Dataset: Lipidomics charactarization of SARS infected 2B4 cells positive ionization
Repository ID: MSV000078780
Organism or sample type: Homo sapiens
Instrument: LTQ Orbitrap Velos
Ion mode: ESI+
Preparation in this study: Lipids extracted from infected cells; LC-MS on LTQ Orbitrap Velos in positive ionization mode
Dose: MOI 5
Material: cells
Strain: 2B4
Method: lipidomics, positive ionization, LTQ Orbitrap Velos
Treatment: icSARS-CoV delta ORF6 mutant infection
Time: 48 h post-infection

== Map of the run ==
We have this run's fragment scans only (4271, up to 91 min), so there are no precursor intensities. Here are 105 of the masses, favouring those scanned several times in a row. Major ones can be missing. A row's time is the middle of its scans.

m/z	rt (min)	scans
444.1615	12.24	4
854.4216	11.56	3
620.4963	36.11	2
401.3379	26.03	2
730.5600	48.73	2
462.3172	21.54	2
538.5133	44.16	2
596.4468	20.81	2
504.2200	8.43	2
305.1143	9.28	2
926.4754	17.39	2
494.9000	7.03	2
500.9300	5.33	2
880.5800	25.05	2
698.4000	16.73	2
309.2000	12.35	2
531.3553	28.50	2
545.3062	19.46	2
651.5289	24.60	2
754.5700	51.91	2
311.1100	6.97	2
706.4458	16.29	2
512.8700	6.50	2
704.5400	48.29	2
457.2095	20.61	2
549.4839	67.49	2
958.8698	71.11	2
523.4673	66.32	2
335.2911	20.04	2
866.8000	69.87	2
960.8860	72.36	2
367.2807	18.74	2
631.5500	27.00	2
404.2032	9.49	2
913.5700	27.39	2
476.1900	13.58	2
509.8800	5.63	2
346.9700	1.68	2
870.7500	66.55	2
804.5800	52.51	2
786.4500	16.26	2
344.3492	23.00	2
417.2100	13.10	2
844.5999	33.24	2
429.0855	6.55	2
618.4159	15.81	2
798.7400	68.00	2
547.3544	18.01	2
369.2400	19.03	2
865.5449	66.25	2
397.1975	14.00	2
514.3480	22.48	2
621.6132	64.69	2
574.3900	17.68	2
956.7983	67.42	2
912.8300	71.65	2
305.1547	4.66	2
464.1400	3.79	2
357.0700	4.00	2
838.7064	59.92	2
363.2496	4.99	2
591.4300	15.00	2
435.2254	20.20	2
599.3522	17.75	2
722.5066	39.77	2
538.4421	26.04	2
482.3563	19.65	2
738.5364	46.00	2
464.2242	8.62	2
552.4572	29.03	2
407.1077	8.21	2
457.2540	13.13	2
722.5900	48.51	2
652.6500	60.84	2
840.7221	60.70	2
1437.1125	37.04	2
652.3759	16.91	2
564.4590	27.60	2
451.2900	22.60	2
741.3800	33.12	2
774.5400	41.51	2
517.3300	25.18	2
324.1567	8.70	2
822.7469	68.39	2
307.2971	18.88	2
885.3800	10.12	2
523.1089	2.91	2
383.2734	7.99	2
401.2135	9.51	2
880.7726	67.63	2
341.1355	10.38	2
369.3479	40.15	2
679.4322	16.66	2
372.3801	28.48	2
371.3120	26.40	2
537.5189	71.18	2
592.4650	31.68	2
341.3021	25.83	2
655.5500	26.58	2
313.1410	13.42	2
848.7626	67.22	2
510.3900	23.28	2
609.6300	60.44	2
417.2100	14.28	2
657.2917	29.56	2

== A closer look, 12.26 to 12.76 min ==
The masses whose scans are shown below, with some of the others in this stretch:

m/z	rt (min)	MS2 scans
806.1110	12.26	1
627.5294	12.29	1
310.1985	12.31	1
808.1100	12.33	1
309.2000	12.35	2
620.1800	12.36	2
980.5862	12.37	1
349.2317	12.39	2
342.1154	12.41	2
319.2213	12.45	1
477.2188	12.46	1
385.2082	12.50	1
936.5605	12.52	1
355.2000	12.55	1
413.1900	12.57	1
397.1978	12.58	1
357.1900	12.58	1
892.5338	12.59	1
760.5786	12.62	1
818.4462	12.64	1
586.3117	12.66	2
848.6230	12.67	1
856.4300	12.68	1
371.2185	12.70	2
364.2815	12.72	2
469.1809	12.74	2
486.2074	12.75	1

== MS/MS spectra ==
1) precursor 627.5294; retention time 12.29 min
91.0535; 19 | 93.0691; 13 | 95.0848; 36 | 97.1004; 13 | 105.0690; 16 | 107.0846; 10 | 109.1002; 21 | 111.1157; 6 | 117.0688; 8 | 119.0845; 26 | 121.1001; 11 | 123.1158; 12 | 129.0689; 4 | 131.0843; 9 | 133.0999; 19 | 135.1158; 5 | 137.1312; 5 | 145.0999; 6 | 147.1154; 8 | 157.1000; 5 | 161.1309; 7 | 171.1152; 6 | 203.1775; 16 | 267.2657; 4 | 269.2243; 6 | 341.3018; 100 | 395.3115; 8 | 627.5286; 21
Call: C41H71O4+; most likely C41H72O5 as [M+H-H2O]+. No structure assigned. Class: Glycerolipids.
Peak formulas, by exact mass: 91.0535 = C7H7+ | 93.0691 = C7H9+ | 95.0848 = C7H11+ | 97.1004 = C7H13+ | 105.0690 = C8H9+ | 107.0846 = C8H11+ | 109.1002 = C8H13+ | 111.1157 = C8H15+ | 117.0688 = C9H9+ | 119.0845 = C9H11+ | 121.1001 = C9H13+ | 123.1158 = C9H15+ | 131.0843 = C10H11+ | 133.0999 = C10H13+ | 135.1158 = C10H15+ | 137.1312 = C10H17+ | 145.0999 = C11H13+ | 147.1154 = C11H15+ | 157.1000 = C12H13+ | 161.1309 = C12H17+ | 171.1152 = C13H15+ | 203.1775 = C15H23+ | 267.2657 = C18H35O+ | 269.2243 = C20H29+ | 341.3018 = C21H41O3+ | 395.3115 = C24H43O4+ | 627.5286 = C41H71O4+ precursor

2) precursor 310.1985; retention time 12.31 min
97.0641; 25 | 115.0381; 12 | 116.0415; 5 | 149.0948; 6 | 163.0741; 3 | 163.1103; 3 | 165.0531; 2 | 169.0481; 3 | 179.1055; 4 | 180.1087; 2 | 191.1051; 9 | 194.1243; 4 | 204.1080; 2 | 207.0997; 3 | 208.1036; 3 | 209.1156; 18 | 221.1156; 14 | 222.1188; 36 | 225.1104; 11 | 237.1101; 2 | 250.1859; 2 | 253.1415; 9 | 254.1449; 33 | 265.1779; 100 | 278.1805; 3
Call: Ion formula C17H28NO4+; adduct and structure open.
Peak formulas, by exact mass: 97.0641 = C6H9O+ | 115.0381 = C5H7O3+ (loss of C12H21NO) | 149.0948 = C10H13O+ (loss of C7H15NO3) | 191.1051 = C12H15O2+ (loss of C5H13NO2) | 209.1156 = C12H17O3+ (loss of C5H11NO) | 221.1156 = C13H17O3+ (loss of C4H11NO) | 225.1104 = C12H17O4+ (loss of C5H11N) | 253.1415 = C14H21O4+ (loss of C3H7N) | 265.1779 = C16H25O3+ (loss of CH3NO)

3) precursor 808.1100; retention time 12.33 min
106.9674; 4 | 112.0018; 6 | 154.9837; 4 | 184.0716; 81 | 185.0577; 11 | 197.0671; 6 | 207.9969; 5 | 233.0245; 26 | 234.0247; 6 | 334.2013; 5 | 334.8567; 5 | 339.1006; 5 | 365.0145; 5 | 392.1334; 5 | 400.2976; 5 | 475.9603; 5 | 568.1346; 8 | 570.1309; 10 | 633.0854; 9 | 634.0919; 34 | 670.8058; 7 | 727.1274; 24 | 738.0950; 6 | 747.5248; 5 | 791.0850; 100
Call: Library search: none. No formula scored well. Mass differences fit NH3 to 791.0850. Fragments with one fitting formula: 112.0018 C4H2NO3+.

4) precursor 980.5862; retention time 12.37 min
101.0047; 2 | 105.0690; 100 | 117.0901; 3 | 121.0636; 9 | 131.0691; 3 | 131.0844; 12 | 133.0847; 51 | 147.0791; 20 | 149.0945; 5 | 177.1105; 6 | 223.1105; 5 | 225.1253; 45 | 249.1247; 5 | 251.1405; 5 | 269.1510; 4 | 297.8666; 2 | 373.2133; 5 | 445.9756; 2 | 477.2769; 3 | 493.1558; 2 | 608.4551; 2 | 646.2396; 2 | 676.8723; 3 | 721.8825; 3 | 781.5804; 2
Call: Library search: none. No formula scored well. Fragments with one fitting formula: 149.0945 C10H13O+, 133.0847 C6H13O3+, 131.0844 C10H11+, 121.0636 C8H9O+, 105.0690 C8H9+. Often a marker: 133.0847 (polyethylene glycol unit); isomers are possible.

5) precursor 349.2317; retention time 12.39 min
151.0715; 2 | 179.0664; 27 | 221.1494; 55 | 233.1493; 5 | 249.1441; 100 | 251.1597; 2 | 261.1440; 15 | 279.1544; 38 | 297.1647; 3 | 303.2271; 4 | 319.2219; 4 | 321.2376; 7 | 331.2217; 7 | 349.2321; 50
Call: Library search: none. Ranked ion formulas (unconfirmed): C19H34NaO4+ 0.25.

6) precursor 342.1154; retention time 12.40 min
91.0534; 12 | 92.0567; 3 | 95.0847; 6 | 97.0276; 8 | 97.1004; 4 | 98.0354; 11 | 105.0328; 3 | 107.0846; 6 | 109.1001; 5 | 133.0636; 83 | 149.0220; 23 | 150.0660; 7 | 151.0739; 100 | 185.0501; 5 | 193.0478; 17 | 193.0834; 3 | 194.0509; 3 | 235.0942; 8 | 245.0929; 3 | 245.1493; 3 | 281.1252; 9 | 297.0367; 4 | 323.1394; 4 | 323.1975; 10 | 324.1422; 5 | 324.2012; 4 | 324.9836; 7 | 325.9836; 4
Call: Ion formula probably C15H20NO8+.
Peak formulas, by exact mass: 91.0534 = C7H7+ | 95.0847 = C7H11+ | 97.0276 = C5H5O2+ | 107.0846 = C8H11+ | 109.1001 = C8H13+ | 133.0636 = C9H9O+ | 149.0220 = C8H5O3+ (loss of C7H15NO5) | 151.0739 = C9H11O2+ (loss of C6H9NO6) | 193.0478 = C10H9O4+ (loss of C5H11NO4) | 235.0942 = C13H15O4+ (loss of C2H5NO4)

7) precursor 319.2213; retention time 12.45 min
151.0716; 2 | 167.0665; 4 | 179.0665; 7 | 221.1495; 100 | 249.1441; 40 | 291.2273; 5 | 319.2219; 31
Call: C18H32NaO3+; most likely C18H32O3 as [M+Na]+. No structure assigned. A better scan would help confirm this.
Peak formulas, by exact mass: 167.0665 = C7H12NaO3+ (loss of C11H20) | 179.0665 = C8H12NaO3+ (loss of C10H20) | 221.1495 = C12H22NaO2+ (loss of C6H10O) | 249.1441 = C13H22NaO3+ (loss of C5H10) | 291.2273 = C17H32NaO2+ (loss of CO) | 319.2219 = C18H32NaO3+ precursor

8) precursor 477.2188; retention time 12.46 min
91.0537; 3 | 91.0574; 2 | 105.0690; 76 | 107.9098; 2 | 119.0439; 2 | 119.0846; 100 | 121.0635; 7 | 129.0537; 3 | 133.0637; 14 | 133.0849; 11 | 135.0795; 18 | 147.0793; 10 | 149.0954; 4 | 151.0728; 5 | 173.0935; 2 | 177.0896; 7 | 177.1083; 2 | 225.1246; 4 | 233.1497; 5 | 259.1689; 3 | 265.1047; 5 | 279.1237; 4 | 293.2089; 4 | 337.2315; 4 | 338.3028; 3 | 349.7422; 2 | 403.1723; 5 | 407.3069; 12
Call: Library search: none. No formula scored well. Fragments with one fitting formula: 135.0795 C9H11O+, 133.0849 C6H13O3+, 121.0635 C8H9O+, 119.0846 C9H11+, 105.0690 C8H9+.

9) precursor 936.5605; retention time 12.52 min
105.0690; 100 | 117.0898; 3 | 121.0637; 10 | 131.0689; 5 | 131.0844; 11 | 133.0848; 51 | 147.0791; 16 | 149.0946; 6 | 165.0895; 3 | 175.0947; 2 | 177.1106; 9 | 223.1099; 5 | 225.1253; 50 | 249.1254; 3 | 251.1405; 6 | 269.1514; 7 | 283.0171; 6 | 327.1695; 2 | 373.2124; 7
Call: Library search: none. No formula scored well. Fragments with one fitting formula: 149.0946 C10H13O+, 133.0848 C6H13O3+, 131.0844 C10H11+, 121.0637 C8H9O+, 105.0690 C8H9+. Often a marker: 133.0848 (polyethylene glycol unit); isomers are possible.

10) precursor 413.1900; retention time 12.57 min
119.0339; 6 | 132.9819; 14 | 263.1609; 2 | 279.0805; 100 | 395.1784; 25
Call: Ion formula probably C22H30NaO6+. A better scan would help confirm this. Some main peaks are unassigned, so the spectrum may be mixed.

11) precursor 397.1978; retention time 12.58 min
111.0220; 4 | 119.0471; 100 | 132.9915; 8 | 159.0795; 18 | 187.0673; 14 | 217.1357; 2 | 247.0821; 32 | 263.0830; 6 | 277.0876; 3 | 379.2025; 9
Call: Ion formula probably C24H29O5+. A better scan would help confirm this. Some main peaks are unassigned, so the spectrum may be mixed.

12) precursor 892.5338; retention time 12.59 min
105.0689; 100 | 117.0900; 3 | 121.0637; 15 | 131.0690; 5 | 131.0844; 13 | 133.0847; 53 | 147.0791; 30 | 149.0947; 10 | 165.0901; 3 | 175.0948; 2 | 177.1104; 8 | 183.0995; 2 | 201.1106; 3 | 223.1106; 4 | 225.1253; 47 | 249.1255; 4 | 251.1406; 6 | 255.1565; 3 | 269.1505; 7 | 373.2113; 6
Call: Ion formula probably C48H78NO14+.
Structure candidates for C48H74O14 [M+NH4]+, most likely first: 0.23 CC(c1ccccc1)c1ccc(OCCOCCOCCOCCOCCOCCOCCOCCOCCOCCOCCOCCOCCO)c(C(C)c2ccccc2)c1 | 0.77 not listed
Peak formulas, by exact mass: 105.0689 = C8H9+ | 121.0637 = C8H9O+ | 131.0690 = C6H11O3+ | 131.0844 = C10H11+ | 147.0791 = C10H11O+ | 149.0947 = C10H13O+ | 223.1106 = C16H15O+ | 225.1253 = C16H17O+ | 249.1255 = C18H17O+ | 251.1406 = C18H19O+ | 269.1505 = C18H21O2+

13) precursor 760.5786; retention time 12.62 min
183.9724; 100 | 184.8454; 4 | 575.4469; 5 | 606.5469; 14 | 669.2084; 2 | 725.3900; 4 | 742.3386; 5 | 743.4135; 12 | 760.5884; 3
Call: Ion formula probably C42H83NO8P+. A better scan would help confirm this. Some main peaks are unassigned, so the spectrum may be mixed.

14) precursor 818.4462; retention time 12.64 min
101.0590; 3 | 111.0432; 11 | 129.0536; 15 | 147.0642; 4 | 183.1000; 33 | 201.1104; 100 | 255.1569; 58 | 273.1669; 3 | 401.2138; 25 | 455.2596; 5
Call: C40H68NO16+; most likely C40H64O16 as [M+NH4]+. No structure assigned.
Structure candidates for C40H64O16 [M+NH4]+, most likely first: 0.36 O=C1CCCCC(=O)OCCCCOC(=O)CCCCC(=O)OCCCCOC(=O)CCCCC(=O)OCCCCOC(=O)CCCCC(=O)OCCCCO1 | 0.64 not listed
Peak formulas, by exact mass: 111.0432 = C6H7O2+ | 129.0536 = C6H9O3+ | 183.1000 = C10H15O3+ | 201.1104 = C10H17O4+ | 255.1569 = C14H23O4+ | 401.2138 = C20H33O8+ | 455.2596 = C24H39O8+

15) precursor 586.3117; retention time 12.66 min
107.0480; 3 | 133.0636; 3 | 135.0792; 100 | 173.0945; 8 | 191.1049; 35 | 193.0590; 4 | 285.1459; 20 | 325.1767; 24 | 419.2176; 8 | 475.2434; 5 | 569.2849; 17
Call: C36H44NO6+; most likely C36H40O6 as [M+NH4]+. No structure assigned. Class: Benzene and substituted derivatives.
Structure candidates for C36H40O6 [M+NH4]+, most likely first: 0.22 CC(C)(c1ccc(O)cc1)c1ccc(OCC(O)COc2ccc(C(C)(C)c3ccc(OCC4CO4)cc3)cc2)cc1 | 0.22 CC1(C)c2ccc(cc2)OCC(O)COc2ccc(cc2)C(C)(C)c2ccc(cc2)OCC(O)COc2ccc1cc2 | 0.56 not listed
Peak formulas, by exact mass: 135.0792 = C9H11O+ | 173.0945 = C12H13O+ | 191.1049 = C12H15O2+ | 285.1459 = C18H21O3+ | 325.1767 = C21H25O3+ | 419.2176 = C27H31O4+ (loss of C9H13NO2) | 475.2434 = C30H35O5+ (loss of C6H9NO) | 569.2849 = C36H41O6+ (loss of NH3)

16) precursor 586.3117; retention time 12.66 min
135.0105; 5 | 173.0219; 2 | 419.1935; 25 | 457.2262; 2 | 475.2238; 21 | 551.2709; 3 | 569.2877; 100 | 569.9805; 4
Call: Ion formula C36H44NO6+; adduct and structure open. A better scan would help confirm this.

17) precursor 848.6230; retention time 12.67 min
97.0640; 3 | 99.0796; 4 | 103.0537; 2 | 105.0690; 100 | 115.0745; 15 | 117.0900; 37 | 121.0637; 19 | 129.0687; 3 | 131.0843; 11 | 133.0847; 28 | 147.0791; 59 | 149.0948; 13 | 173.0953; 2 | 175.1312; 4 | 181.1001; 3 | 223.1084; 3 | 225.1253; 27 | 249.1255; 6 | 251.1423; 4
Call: Likely CC(O)COC(C)COC(C)COC(C)COC(C)COC(C)COC(C)COC(C)COC(C)COC(C)COC(C)COC(C)COC(C)COC(C)CO (C42H86O15, [M+NH4]+). Class: Organooxygen compounds. A better scan would help confirm this.
Structure candidates for C42H86O15 [M+NH4]+, most likely first: 0.71 CC(O)COC(C)COC(C)COC(C)COC(C)COC(C)COC(C)COC(C)COC(C)COC(C)COC(C)COC(C)COC(C)COC(C)CO | 0.29 not listed
Peak formulas, by exact mass: 99.0796 = C6H11O+ | 105.0690 = C8H9+ | 115.0745 = C6H11O2+ | 117.0900 = C6H13O2+ | 121.0637 = C8H9O+ | 131.0843 = C10H11+ | 133.0847 = C6H13O3+ | 147.0791 = C10H11O+ | 149.0948 = C10H13O+ | 225.1253 = C16H17O+ | 249.1255 = C18H17O+

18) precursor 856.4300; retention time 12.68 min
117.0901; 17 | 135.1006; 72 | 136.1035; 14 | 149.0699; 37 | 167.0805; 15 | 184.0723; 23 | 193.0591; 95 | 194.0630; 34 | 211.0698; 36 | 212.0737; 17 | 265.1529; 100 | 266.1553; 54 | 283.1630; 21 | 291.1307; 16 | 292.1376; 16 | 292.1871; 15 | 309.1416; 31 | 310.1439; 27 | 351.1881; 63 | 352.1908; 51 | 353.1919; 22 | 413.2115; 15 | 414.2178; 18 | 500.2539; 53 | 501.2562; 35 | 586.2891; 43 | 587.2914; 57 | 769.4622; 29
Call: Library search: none. No formula scored well. Fragments with one fitting formula: 167.0805 C8H11N2O2+, 135.1006 C6H15O3+, 117.0901 C6H13O2+.

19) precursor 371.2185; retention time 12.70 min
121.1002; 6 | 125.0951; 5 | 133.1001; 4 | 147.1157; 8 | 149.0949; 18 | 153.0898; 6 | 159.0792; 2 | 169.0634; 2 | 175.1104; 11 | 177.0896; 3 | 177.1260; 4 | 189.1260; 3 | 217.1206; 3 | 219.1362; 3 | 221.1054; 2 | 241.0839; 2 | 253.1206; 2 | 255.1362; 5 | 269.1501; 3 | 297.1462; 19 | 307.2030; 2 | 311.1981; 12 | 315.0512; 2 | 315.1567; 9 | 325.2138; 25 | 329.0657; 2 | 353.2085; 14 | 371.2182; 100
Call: Ion formula C23H31O4+; adduct and structure open.
Peak formulas, by exact mass: 121.1002 = C9H13+ | 125.0951 = C8H13O+ | 133.1001 = C10H13+ | 147.1157 = C11H15+ | 149.0949 = C10H13O+ | 153.0898 = C9H13O2+ | 159.0792 = C11H11O+ | 169.0634 = C12H9O+ | 175.1104 = C12H15O+ (loss of C11H16O3) | 177.0896 = C11H13O2+ (loss of C12H18O2) | 177.1260 = C12H17O+ (loss of C11H14O3) | 189.1260 = C13H17O+ (loss of C10H14O3) | 217.1206 = C14H17O2+ (loss of C9H14O2) | 219.1362 = C14H19O2+ (loss of C9H12O2) | 241.0839 = C15H13O3+ (loss of C8H18O) | 253.1206 = C17H17O2+ (loss of C6H14O2) | 255.1362 = C17H19O2+ (loss of C6H12O2) | 297.1462 = C19H21O3+ (loss of C4H10O) | 307.2030 = C22H27O+ (loss of CH2O2 + H2O) | 311.1981 = C21H27O2+ (loss of C2H4O2) | 315.1567 = C19H23O4+ (loss of C4H8) | 325.2138 = C22H29O2+ (loss of CH2O2) | 353.2085 = C23H29O3+ (loss of H2O) | 371.2182 = C23H31O4+ precursor

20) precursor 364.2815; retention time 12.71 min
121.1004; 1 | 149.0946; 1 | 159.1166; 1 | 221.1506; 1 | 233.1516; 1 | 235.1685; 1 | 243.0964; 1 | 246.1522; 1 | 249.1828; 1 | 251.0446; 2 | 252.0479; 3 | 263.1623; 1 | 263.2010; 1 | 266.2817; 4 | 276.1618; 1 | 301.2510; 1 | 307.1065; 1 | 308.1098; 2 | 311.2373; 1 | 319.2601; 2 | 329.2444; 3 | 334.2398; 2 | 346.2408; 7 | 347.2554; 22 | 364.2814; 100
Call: Ion formula probably C22H38NO3+.
Peak formulas, by exact mass: 249.1828 = C16H25O2+ (loss of C6H13NO) | 266.2817 = C18H36N+ (loss of C4H2O3) | 301.2510 = C21H33O+ (loss of CH5NO2) | 319.2601 = C21H35O2+ (loss of CH3NO) | 329.2444 = C22H33O2+ (loss of H2O + NH3) | 347.2554 = C22H35O3+ (loss of NH3) | 364.2814 = C22H38NO3+ precursor

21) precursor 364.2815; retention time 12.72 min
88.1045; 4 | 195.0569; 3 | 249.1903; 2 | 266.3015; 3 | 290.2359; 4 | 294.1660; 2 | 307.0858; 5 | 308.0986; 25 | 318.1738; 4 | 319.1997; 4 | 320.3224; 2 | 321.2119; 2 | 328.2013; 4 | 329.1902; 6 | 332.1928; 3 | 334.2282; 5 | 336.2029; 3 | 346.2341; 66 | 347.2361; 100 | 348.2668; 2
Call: Ion formula probably C22H38NO3+. Some main peaks are unassigned, so the spectrum may be mixed.

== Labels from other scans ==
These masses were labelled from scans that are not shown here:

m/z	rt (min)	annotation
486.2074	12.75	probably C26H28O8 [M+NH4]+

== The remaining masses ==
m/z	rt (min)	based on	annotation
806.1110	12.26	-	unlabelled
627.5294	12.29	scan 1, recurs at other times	probably C41H72O5 [M+H-H2O]+ (perhaps background, or a peak's tail)
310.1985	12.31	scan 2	C17H28NO4+
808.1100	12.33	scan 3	unlabelled
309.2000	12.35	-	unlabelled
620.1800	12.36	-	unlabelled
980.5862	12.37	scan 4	unlabelled
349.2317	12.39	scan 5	unlabelled
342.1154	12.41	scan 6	tentatively C15H20NO8+
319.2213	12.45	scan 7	probably C18H32O3 [M+Na]+
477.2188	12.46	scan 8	unlabelled
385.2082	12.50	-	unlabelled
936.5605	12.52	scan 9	unlabelled
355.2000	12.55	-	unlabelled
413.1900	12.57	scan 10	tentatively C22H30NaO6+ (the spectrum may be mixed)
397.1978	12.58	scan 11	tentatively C24H29O5+ (the spectrum may be mixed)
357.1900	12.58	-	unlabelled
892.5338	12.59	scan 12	tentatively C48H78NO14+
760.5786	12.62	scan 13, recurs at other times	tentatively C42H83NO8P+ (the spectrum may be mixed) (perhaps background, or a peak's tail)
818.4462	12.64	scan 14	probably C40H64O16 [M+NH4]+
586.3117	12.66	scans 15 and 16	probably C36H40O6 [M+NH4]+
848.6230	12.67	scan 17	likely CC(O)COC(C)COC(C)COC(C)COC(C)COC(C)COC(C)COC(C)COC(C)COC(C)COC(C)COC(C)COC(C)COC(C)CO, C42H86O15 [M+NH4]+, usually a lab contaminant
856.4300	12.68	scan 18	unlabelled
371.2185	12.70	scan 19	C23H31O4+
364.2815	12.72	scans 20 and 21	tentatively C22H38NO3+
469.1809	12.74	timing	probably [M+H]+ of the molecule that gives 486.2074 (C26H28O8)

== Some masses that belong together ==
- At 12.75 min, 2 masses probably come from one molecule, C26H28O8: 486.2074 [M+NH4]+ and 469.1809 [M+H]+.